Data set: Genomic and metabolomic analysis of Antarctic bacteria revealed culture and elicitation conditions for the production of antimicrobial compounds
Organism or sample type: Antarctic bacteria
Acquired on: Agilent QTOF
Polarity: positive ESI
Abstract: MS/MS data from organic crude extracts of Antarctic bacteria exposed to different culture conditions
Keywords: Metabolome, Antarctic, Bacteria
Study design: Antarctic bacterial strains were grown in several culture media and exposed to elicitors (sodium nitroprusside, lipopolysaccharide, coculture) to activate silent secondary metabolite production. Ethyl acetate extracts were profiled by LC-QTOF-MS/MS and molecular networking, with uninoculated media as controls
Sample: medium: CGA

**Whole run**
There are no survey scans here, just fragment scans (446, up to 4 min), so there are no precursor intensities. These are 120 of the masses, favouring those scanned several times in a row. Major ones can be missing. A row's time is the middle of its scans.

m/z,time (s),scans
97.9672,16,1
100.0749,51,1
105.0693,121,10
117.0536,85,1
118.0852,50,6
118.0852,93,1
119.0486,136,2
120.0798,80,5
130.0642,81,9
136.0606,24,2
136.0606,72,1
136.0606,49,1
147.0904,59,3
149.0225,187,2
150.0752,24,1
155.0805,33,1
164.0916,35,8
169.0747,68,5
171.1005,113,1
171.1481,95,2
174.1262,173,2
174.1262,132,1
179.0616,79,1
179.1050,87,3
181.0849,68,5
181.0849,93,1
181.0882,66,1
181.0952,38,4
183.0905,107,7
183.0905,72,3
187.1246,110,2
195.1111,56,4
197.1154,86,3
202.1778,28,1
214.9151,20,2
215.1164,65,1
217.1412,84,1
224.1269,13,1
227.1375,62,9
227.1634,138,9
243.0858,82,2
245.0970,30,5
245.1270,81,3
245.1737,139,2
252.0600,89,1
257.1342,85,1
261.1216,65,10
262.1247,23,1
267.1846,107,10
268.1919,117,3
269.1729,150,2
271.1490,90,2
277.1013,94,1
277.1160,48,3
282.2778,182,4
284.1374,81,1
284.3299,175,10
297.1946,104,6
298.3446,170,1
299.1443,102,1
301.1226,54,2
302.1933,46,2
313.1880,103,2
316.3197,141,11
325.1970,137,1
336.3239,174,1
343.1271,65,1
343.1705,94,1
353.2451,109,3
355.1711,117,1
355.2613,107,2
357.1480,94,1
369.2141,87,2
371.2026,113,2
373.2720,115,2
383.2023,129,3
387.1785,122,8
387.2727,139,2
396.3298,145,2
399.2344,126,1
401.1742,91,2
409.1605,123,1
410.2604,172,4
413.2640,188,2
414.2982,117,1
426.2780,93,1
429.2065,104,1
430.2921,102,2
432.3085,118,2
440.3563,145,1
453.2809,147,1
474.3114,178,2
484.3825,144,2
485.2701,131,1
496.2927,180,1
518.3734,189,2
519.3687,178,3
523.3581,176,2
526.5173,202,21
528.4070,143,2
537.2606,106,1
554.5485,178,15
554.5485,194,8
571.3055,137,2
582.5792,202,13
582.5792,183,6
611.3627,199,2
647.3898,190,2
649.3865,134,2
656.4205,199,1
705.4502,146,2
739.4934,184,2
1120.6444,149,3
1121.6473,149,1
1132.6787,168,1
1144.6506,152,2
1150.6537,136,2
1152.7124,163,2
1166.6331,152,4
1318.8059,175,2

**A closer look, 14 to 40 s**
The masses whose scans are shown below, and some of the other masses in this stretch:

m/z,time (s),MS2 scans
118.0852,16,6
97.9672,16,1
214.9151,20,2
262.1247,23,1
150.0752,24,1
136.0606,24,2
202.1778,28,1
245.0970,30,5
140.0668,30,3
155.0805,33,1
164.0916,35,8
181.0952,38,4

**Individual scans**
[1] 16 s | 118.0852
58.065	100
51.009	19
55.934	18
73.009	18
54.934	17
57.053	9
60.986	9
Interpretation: Best ion formula, uncertain: C5H12NO2+. Likely class: Carboxylic acids and derivatives.
Fragment ions:
58.065 = C3H8N+

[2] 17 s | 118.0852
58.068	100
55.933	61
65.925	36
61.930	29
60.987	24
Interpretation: Best ion formula, uncertain: C5H12NO2+. Much of the strong signal is not assigned to this ion.

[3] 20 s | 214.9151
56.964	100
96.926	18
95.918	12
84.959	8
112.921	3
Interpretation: Reads as inorganic or metal-containing ion.

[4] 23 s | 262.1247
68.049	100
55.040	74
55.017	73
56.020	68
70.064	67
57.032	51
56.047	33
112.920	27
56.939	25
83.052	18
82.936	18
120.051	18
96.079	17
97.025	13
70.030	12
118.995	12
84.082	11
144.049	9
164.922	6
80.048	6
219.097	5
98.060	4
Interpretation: Fragments with one fitting formula: 84.082 C5H10N+, 70.064 C4H8N+, 70.030 C3H4NO+, 57.032 C3H5O+, 55.017 C3H3O+. Possible markers: 70.064 (proline immonium). Ranked ion formulas (unconfirmed): C15H20NOS+, score 0.42.

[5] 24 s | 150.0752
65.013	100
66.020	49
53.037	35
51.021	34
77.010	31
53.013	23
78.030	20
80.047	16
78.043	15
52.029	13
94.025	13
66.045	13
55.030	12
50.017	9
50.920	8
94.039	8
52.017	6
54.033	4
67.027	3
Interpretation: Fragments with one fitting formula: 55.030 C2H3N2+, 53.013 C2HN2+.

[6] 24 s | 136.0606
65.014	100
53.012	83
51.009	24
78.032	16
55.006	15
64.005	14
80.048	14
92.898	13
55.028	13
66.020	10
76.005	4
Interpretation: Composition C5H6N5+; not identified further.

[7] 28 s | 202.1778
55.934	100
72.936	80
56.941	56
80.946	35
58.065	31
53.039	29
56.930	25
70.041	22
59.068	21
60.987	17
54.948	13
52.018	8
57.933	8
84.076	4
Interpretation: Best ion formula, uncertain: C11H24NO2+. This scan alone may not settle the call. Much of the strong signal is not assigned to this ion.

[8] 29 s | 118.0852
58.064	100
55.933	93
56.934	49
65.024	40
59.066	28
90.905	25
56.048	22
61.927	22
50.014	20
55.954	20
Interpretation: Best ion formula, uncertain: C5H12NO2+. Much of the strong signal is not assigned to this ion.

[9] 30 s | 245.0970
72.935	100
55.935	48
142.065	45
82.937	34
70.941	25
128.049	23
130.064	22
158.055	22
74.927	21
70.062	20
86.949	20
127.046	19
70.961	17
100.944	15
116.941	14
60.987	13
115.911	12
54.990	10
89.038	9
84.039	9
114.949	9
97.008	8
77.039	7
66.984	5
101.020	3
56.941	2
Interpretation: Fragments with one fitting formula: 77.039 C6H5+.

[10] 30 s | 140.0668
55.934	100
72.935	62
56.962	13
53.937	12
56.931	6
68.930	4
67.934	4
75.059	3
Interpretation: Reads as inorganic or metal-containing ion.

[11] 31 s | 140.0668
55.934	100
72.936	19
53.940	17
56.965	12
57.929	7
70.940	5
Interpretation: Reads as inorganic or metal-containing ion.

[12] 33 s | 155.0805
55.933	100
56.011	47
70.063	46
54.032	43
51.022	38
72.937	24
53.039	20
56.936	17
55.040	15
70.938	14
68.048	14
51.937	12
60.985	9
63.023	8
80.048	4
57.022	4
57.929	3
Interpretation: Ion C7H11N2O2+, likely [M+H]+ of C7H10N2O2; structure open. Much of the strong signal is not assigned to this ion.

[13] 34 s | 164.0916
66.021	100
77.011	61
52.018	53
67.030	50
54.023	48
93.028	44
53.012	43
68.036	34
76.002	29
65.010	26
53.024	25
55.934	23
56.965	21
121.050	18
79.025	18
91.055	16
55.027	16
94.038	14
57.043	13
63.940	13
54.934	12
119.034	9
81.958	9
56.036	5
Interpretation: Composition C7H10N5+; not identified further. This scan alone may not settle the call.

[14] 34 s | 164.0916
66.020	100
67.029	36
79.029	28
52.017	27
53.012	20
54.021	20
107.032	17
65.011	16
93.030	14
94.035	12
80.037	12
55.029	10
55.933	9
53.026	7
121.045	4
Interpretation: [M+H]+ of C7H9N5, probably 6-dimethylaminopurine, CN(C)c1ncnc2nc[nH]c12.
Fragment ions:
52.017 = C3H2N+
53.012 = C2HN2+
55.029 = C2H3N2+
67.029 = C3H3N2+
79.029 = C4H3N2+
Candidates for C7H9N5 [M+H]+, with the chance of each:
6-dimethylaminopurine, CN(C)c1ncnc2nc[nH]c12 0.87
other 0.13

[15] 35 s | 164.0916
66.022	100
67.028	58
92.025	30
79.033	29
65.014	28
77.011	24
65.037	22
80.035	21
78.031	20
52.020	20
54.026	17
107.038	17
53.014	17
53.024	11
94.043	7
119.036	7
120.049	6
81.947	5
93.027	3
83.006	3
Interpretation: Tentatively 6-dimethylaminopurine, CN(C)c1ncnc2nc[nH]c12 (C7H9N5, [M+H]+). This scan alone may not settle the call.
Fragment ions:
53.014 = C2HN2+
65.014 = C3HN2+
67.028 = C3H3N2+
92.025 = C4H2N3+
119.036 = C5H3N4+
Candidates for C7H9N5 [M+H]+, with the chance of each:
6-dimethylaminopurine, CN(C)c1ncnc2nc[nH]c12 0.67
other 0.33

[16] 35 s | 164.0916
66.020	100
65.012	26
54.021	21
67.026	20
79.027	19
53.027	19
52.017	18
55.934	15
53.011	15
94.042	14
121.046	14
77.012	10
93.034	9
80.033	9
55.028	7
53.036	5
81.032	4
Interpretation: [M+H]+ of C7H9N5, probably 6-dimethylaminopurine, CN(C)c1ncnc2nc[nH]c12. Likely class: Imidazopyrimidines.
Fragment ions:
52.017 = C3H2N+
55.028 = C2H3N2+
65.012 = C3HN2+
77.012 = C4HN2+
79.027 = C4H3N2+
Candidates for C7H9N5 [M+H]+, with the chance of each:
6-dimethylaminopurine, CN(C)c1ncnc2nc[nH]c12 0.80
N,N-dimethylpurin-4-amine, CN(C)C12N=CN=CC1=NC=N2 0.05
other 0.15

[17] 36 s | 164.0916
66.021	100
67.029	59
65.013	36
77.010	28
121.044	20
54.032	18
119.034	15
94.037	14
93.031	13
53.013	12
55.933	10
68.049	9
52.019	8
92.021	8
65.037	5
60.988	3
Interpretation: [M+H]+ of C7H9N5, probably 6-dimethylaminopurine, CN(C)c1ncnc2nc[nH]c12.
Fragment ions:
52.019 = C3H2N+
53.013 = C2HN2+
54.032 = C3H4N+
65.013 = C3HN2+
67.029 = C3H3N2+
68.049 = C4H6N+
119.034 = C5H3N4+
Candidates for C7H9N5 [M+H]+, with the chance of each:
6-dimethylaminopurine, CN(C)c1ncnc2nc[nH]c12 0.83
other 0.17

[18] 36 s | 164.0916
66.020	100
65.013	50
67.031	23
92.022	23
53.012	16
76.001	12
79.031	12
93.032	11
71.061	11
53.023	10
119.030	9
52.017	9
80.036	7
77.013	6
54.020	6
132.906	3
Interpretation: [M+H]+ of C7H9N5, probably 6-dimethylaminopurine, CN(C)c1ncnc2nc[nH]c12.
Fragment ions:
52.017 = C3H2N+
53.012 = C2HN2+
65.013 = C3HN2+
71.061 = C3H7N2+
77.013 = C4HN2+
Candidates for C7H9N5 [M+H]+, with the chance of each:
6-dimethylaminopurine, CN(C)c1ncnc2nc[nH]c12 0.87
other 0.13

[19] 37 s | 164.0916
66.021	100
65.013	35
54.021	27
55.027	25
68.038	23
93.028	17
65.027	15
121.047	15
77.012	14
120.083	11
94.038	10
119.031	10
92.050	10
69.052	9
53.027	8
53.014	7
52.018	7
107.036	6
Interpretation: Ion C7H10N5+, likely [M+H]+ of C7H9N5; structure open.
Fragment ions:
52.018 = C3H2N+
53.014 = C2HN2+
55.027 = C2H3N2+
65.013 = C3HN2+
77.012 = C4HN2+
107.036 = C4H3N4+
Candidates for C7H9N5 [M+H]+, with the chance of each:
6-dimethylaminopurine, CN(C)c1ncnc2nc[nH]c12 0.29
other 0.71

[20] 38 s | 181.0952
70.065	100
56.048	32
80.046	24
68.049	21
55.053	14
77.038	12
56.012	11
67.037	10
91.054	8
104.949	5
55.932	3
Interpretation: Best ion formula, uncertain: C9H13N2O2+.
Fragment ions:
55.053 = C4H7+
56.012 = C2H2NO+
56.048 = C3H6N+
68.049 = C4H6N+
70.065 = C4H8N+
77.038 = C6H5+
91.054 = C7H7+

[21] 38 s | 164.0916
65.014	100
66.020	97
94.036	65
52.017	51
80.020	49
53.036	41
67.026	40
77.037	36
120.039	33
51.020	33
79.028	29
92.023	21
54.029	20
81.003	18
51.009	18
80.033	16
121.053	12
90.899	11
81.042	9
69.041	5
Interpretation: [M+H]+ of C7H9N5; a weak lead is 6-dimethylaminopurine, CN(C)c1ncnc2nc[nH]c12 or something close to it. Much of the strong signal is not assigned to this ion.

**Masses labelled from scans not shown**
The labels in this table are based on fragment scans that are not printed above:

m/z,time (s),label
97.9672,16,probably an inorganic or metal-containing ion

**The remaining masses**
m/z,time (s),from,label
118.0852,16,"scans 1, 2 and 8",tentatively C5H12NO2+
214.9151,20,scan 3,probably an inorganic or metal-containing ion
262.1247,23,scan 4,no label
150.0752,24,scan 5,no label
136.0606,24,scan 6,probably C5H6N5+
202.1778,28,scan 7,tentatively C11H24NO2+ (the spectrum may be mixed)
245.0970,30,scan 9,no label
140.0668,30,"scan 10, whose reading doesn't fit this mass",no label
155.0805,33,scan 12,probably C7H10N2O2 [M+H]+ (the spectrum may be mixed)
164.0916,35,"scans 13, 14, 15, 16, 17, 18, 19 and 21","likely 6-dimethylaminopurine, C7H9N5 [M+H]+"
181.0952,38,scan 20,tentatively C9H13N2O2+